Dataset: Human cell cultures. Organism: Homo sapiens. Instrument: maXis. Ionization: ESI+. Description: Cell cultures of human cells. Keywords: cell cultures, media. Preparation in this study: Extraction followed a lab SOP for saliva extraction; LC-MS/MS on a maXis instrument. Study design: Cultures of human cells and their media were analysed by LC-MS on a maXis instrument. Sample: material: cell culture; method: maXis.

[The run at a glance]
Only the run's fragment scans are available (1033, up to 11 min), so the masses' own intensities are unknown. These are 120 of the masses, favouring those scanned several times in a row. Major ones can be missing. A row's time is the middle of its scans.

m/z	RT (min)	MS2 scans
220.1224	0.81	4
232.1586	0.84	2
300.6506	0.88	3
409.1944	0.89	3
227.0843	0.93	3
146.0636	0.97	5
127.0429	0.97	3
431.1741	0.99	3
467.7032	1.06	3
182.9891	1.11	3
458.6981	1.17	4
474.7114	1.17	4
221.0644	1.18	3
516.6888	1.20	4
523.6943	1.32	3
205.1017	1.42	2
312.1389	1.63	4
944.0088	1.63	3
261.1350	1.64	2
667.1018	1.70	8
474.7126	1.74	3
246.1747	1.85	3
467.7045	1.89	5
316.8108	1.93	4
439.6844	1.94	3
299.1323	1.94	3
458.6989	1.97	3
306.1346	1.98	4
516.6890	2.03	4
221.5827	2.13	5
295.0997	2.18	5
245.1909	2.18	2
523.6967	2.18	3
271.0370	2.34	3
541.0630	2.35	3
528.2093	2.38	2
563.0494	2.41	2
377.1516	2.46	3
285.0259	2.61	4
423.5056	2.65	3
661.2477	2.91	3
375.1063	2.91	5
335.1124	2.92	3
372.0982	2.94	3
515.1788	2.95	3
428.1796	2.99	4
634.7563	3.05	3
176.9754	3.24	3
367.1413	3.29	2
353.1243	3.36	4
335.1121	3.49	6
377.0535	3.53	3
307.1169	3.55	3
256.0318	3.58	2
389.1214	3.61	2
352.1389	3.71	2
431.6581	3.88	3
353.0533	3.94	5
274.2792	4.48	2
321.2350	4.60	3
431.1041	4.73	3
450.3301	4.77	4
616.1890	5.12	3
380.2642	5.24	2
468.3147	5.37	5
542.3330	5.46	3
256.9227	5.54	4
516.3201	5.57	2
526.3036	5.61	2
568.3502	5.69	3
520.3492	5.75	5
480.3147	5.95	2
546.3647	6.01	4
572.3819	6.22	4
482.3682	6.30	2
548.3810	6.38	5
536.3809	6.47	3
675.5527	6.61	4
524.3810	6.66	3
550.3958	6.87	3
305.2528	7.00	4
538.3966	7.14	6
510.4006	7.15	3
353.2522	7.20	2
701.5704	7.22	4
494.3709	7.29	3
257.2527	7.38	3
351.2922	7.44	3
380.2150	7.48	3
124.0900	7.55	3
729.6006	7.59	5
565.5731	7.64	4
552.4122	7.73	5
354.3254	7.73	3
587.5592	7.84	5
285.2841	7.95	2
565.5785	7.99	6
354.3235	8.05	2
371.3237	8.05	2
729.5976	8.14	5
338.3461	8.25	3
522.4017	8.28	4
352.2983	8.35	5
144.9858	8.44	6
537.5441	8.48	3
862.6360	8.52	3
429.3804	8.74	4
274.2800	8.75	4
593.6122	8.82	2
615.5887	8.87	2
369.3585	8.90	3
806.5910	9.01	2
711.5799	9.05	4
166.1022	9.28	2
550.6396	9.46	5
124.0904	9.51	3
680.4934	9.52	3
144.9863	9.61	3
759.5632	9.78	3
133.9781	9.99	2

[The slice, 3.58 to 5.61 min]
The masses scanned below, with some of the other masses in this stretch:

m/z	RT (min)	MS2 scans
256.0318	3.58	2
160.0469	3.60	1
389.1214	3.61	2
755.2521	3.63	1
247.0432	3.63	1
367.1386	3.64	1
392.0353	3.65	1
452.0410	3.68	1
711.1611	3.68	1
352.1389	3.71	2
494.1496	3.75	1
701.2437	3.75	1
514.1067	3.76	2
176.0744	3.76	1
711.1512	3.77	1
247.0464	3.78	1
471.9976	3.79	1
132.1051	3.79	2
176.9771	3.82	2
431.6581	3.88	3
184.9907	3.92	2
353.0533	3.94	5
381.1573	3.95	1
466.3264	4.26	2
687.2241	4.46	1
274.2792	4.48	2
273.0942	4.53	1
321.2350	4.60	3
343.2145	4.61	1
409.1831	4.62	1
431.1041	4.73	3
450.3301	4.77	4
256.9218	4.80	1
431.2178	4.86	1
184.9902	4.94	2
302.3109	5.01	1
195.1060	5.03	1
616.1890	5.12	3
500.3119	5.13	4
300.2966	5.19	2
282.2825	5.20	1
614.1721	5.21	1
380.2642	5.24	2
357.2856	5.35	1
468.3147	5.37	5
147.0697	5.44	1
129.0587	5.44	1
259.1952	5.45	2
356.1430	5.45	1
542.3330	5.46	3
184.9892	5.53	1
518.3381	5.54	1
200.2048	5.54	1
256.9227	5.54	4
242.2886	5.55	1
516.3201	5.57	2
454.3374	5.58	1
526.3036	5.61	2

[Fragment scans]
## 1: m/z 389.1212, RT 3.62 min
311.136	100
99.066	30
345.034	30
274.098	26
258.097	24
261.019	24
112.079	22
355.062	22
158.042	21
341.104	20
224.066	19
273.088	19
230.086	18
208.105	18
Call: Tentative composition C17H22N2NaO5S+. A better scan would help confirm this.
Candidates for C17H22N2O5S [M+Na]+, with the chance of each:
COC(=O)C(NC(=O)Cc1ccccc1)C1NC(C(=O)O)C(C)(C)S1, p=0.37
something else, p=0.63
Peaks:
158.042 C4H9NNaO4+
230.086 C10H16NO3S+
258.097 C15H16NOS+
261.019 C11H10NaO4S+
311.136 C16H20N2NaO3+ loss of CH2O2S

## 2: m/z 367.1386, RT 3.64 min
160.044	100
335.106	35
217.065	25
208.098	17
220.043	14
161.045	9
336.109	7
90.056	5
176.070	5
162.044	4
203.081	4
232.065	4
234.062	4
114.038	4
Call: Likely COC(=O)C(NC(=O)Cc1ccccc1)C1NC(C(=O)O)C(C)(C)S1 (C17H22N2O5S, [M+H]+). Class: Carboxylic acids and derivatives.
Candidates for C17H22N2O5S [M+H]+, with the chance of each:
COC(=O)C(NC(=O)Cc1ccccc1)C1NC(C(=O)O)C(C)(C)S1, p=0.71
something else, p=0.29
Peaks:
90.056 C3H8NO2+
114.038 C5H8NS+
160.044 C6H10NO2S+ from *C1NC(C(=O)O)C(C)(C)S1
176.070 C10H10NO2+
203.081 C11H11N2O2+
208.098 C11H14NO3+ from *C(NC(=O)Cc1ccccc1)C(=O)OC
220.043 C11H10NO2S+
232.065 C9H14NO4S+ from *C(C(=O)OC)C1NC(C(=O)O)C(C)(C)S1
234.062 C12H12NO2S+
335.106 C16H19N2O4S+ loss of CH4O

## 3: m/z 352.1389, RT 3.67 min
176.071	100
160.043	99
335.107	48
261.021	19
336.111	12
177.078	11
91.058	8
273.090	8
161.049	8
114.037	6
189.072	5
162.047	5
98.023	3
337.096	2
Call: [M+NH4]+ of C16H18N2O4S; probably Penicillin G, CC1(C)SC2C(NC(=O)Cc3ccccc3)C(=O)N2C1C(=O)O or a near isomer. Class: Peptidomimetics.
Peaks:
91.058 C4H11S+
114.037 C5H8NS+
160.043 C6H10NO2S+
176.071 C10H10NO2+
335.107 C16H19N2O4S+ loss of NH3

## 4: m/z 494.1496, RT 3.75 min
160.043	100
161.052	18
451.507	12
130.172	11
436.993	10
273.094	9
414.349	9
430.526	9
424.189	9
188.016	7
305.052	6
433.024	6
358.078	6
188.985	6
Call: Formula candidates: C23H28NO9S+ 0.09. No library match.

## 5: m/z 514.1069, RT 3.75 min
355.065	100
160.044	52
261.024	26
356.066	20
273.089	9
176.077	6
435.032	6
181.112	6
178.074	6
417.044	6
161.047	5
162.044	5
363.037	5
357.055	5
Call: Formula candidates: C16H26N3O12P2+ 0.10. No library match.

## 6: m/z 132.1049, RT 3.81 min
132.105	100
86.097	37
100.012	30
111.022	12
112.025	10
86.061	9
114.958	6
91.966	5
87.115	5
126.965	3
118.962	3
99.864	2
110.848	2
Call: Low-mass fragments fit 86.097 C5H12N+. Commonly read as 86.097 (leucine or isoleucine immonium), though other structures fit. Formula: undetermined. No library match.

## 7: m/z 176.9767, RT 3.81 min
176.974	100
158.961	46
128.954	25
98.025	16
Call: Likely inorganic or metal-containing ion. A better scan would help confirm this.

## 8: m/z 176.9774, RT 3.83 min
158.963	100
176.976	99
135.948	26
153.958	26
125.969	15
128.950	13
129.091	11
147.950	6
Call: Likely inorganic or metal-containing ion.

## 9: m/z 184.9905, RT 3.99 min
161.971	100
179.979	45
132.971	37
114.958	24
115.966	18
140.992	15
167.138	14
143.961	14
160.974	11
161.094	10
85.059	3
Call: Likely inorganic or metal-containing ion.

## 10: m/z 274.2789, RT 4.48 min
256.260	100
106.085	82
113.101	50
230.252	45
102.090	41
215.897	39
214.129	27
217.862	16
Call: Tentative composition C16H36NO2+. A better scan would help confirm this.

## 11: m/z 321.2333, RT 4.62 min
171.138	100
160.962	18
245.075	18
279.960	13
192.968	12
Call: Tentative composition C16H33O6+. A better scan would help confirm this.
Candidates for C16H32O6 [M+H]+, with the chance of each:
2-[2-[2-(2-hydroxyethoxy)ethoxy]ethoxy]ethyl octanoate, CCCCCCCC(=O)OCCOCCOCCOCCO, p=0.19
something else, p=0.81
Peaks:
171.138 C10H19O2+

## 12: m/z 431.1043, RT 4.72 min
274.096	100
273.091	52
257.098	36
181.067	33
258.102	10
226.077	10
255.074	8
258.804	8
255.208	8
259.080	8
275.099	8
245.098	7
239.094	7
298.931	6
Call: Formula candidates: C19H19N4O6S+ 0.15. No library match.

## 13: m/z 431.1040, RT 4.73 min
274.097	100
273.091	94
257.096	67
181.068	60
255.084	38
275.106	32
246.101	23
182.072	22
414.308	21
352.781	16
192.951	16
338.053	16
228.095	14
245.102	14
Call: Formula candidates: C19H19N4O6S+ 0.11. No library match.

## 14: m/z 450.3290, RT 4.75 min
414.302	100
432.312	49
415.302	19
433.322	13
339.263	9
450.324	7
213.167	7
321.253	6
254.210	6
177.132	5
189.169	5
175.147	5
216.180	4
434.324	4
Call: Ion C26H44NO5+, likely [M+H]+ of C26H43NO5; structure open. Class: Steroids and steroid derivatives.
Candidates for C26H43NO5 [M+H]+, with the chance of each:
glycodeoxycholic acid, CC(CCC(=O)NCC(=O)O)C1CCC2C3CCC4CC(O)CCC4(C)C3CC(O)C12C, p=0.16
Glycoursodeoxycholic acid, CC(CCC(=O)NCC(=O)O)C1CCC2C3C(O)CC4CC(O)CCC4(C)C3CCC12C, p=0.04
something else, p=0.80
Peaks:
175.147 C13H19+
213.167 C16H21+
254.210 C15H28NO2+
414.302 C26H40NO3+ loss of 2 H2O
432.312 C26H42NO4+ loss of H2O
450.324 precursor

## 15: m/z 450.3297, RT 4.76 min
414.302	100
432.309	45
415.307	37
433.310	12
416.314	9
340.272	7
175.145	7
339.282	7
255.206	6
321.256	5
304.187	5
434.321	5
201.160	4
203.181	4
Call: Glycoursodeoxycholic acid, CC(CCC(=O)NCC(=O)O)C1CCC2C3C(O)CC4CC(O)CCC4(C)C3CCC12C or a close isomer (C26H43NO5, [M+H]+). Class: Steroids and steroid derivatives.
Peaks:
321.256 C24H33+
414.302 C26H40NO3+ loss of 2 H2O
432.309 C26H42NO4+ loss of H2O

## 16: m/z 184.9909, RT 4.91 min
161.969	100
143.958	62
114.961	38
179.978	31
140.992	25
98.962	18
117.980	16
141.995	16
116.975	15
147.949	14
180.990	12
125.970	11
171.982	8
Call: Likely inorganic or metal-containing ion.

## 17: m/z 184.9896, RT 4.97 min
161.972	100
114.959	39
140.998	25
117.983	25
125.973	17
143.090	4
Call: Likely inorganic or metal-containing ion.

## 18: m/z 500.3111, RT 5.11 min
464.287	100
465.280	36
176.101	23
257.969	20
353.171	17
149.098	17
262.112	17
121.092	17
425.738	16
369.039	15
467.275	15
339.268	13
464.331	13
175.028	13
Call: Tentative composition C26H46NO6S+. Class: Steroids and steroid derivatives.
Candidates for C26H45NO6S [M+H]+, with the chance of each:
Taurodeoxycholic acid, CC(CCC(=O)NCCS(=O)(=O)O)C1CCC2C3CCC4CC(O)CCC4(C)C3CC(O)C12C, p=0.23
Taurochenodeoxycholic acid, CC(CCC(=O)NCCS(=O)(=O)O)C1CCC2C3C(O)CC4CC(O)CCC4(C)C3CCC12C, p=0.07
CC(CCC(=O)NCCS(=O)(=O)O)C1CCC2C1C(C)CC1C2C(O)CC2CC(O)CCC21C, p=0.03
something else, p=0.67
Peaks:
262.112 C11H20NO4S+
339.268 C24H35O+
464.287 C26H42NO4S+ loss of 2 H2O

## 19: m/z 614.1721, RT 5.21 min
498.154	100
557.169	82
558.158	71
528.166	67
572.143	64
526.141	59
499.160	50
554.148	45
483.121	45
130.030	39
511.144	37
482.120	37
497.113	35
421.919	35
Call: Precursor loses C2H4O2 to 554.148, C3H2O3 to 528.166. Formula: undetermined. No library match.

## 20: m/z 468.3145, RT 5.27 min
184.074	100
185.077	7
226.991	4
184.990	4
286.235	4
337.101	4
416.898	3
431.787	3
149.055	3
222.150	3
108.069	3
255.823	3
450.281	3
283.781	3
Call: Tentative composition C22H47NO7P+. Class: Glycerophospholipids.
Peaks:
184.074 C5H15NO4P+

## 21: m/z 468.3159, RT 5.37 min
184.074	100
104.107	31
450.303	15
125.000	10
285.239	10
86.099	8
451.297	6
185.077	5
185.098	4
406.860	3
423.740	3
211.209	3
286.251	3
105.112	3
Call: Ion formula C22H47NO7P+; adduct and structure open. Class: Glycerophospholipids.
Peaks:
104.107 C5H14NO+
125.000 C2H6O4P+
184.074 C5H15NO4P+
185.098 C13H13O+
450.303 C22H45NO6P+ loss of H2O

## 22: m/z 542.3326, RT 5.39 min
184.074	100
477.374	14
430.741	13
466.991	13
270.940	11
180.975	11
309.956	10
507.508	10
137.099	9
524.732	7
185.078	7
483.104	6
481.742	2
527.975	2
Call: Tentatively the lipid LPC 20:5 (C28H48NO7P, [M+H]+). A better scan would help confirm this.

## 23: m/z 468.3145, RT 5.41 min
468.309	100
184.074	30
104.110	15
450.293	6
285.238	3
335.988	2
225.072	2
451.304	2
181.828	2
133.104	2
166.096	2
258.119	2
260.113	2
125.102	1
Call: Tentative composition C22H47NO7P+. Class: Glycerophospholipids. A better scan would help confirm this.
Peaks:
184.074 C5H15NO4P+
468.309 precursor

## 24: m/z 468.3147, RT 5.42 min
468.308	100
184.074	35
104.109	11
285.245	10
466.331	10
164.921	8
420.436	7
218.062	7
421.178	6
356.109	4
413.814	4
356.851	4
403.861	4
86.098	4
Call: Ion formula C22H47NO7P+; adduct and structure open. Class: Glycerophospholipids.
Peaks:
86.098 C5H12N+
104.109 C5H14NO+
184.074 C5H15NO4P+
285.245 C17H33O3+
468.308 precursor

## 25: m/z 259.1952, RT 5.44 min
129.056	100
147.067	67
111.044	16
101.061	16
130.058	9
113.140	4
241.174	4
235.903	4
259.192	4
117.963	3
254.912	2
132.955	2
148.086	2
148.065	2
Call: Ion C14H27O4+, likely [M+H]+ of C14H26O4; structure open. A better scan would help confirm this.
Peaks:
101.061 C5H9O2+
111.044 C6H7O2+
129.056 C6H9O3+
147.067 C6H11O4+
259.192 precursor

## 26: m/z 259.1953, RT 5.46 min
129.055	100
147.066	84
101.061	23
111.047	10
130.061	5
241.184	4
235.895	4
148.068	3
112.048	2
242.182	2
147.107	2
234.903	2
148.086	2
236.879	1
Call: Ion C14H27O4+, likely [M+H]+ of C14H26O4; structure open. A better scan would help confirm this.
Peaks:
101.061 C5H9O2+
129.055 C6H9O3+
147.066 C6H11O4+

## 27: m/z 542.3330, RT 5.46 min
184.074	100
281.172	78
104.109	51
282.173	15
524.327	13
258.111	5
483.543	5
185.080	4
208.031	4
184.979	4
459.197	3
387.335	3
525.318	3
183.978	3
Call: Tentatively the lipid LPC 20:5 (C28H48NO7P, [M+H]+).

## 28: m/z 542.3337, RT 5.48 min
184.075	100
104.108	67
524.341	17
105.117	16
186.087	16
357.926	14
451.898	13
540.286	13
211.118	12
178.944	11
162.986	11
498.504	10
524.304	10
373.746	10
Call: Probably LPC 20:5, C28H48NO7P, as [M+H]+. A better scan would help confirm this.
Peaks:
104.108 C5H14NO+

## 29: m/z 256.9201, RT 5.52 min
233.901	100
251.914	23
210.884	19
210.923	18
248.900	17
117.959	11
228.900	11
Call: Likely inorganic or metal-containing ion.

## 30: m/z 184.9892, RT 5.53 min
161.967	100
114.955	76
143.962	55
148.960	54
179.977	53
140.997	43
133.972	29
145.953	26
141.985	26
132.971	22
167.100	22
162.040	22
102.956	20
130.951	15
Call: Likely inorganic or metal-containing ion. A better scan would help confirm this.

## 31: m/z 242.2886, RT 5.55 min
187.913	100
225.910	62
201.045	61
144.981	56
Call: Tentative composition C16H36N+. A better scan would help confirm this.

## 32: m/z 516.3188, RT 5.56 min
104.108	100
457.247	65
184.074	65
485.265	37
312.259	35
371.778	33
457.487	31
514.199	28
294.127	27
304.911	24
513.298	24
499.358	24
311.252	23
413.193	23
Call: Precursor loses C3H9N to 457.247. Low-mass fragments fit 104.108 C5H14NO+. Commonly read as 104.108 (choline), though other structures fit. Formula: undetermined. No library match.

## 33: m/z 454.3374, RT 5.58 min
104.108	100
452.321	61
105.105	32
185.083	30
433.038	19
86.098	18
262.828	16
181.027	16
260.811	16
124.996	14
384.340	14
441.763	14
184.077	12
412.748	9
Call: Low-mass fragments fit 104.108 C5H14NO+, 86.098 C5H12N+. Commonly read as 104.108 (choline), 86.098 (leucine or isoleucine immonium), though other structures fit. Formula: undetermined. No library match.

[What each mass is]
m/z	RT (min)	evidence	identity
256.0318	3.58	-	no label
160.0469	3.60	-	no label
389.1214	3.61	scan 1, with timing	probably [M+Na]+ of the molecule that gives 367.1386 (C17H22N2O5S)
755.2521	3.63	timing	probably [2M+Na]+ of the molecule that gives 367.1386 (C17H22N2O5S)
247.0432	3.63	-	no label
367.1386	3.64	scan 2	likely COC(=O)C(NC(=O)Cc1ccccc1)C1NC(C(=O)O)C(C)(C)S1, C17H22N2O5S [M+H]+
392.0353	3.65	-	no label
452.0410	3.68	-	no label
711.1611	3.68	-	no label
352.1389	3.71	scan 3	likely Penicillin G or an isomer, C16H18N2O4S [M+NH4]+
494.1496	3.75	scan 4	no label
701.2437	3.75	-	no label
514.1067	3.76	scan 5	no label
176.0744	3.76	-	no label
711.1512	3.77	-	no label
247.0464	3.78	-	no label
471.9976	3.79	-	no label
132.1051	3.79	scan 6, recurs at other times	no label (perhaps background, or a peak's tail)
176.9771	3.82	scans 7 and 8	probably an inorganic or metal-containing ion
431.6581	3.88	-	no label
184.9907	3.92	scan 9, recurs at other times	probably an inorganic or metal-containing ion (perhaps background, or a peak's tail)
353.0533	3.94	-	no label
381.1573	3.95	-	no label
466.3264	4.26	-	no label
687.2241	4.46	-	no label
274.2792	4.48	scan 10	tentatively C16H36NO2+
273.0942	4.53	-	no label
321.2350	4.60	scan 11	tentatively C16H33O6+
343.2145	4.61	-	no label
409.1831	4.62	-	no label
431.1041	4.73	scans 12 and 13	no label
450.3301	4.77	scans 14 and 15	Glycoursodeoxycholic acid or an isomer, C26H43NO5 [M+H]+
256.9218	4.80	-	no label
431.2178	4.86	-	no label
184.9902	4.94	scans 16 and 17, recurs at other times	probably an inorganic or metal-containing ion (perhaps background, or a peak's tail)
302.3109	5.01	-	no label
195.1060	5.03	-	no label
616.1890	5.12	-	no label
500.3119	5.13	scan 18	tentatively C26H46NO6S+
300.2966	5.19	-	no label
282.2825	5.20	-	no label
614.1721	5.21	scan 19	no label
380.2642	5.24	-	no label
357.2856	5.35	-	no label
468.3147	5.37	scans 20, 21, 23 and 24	tentatively C22H47NO7P+
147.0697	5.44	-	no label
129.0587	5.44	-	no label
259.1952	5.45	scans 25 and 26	probably C14H26O4 [M+H]+
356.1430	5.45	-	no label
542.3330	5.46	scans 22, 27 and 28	likely LPC 20:5, C28H48NO7P [M+H]+
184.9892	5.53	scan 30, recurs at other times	probably an inorganic or metal-containing ion (perhaps background, or a peak's tail)
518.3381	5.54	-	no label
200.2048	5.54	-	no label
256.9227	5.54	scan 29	probably an inorganic or metal-containing ion
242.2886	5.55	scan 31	tentatively C16H36N+
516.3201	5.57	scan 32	no label
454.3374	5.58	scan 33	no label
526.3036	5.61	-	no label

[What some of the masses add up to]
- At 3.64 min, 3 masses probably come from one molecule, likely COC(=O)C(NC(=O)Cc1ccccc1)C1NC(C(=O)O)C(C)(C)S1 (C17H22N2O5S): 367.1386 [M+H]+, 389.1214 [M+Na]+ and 755.2521 [2M+Na]+.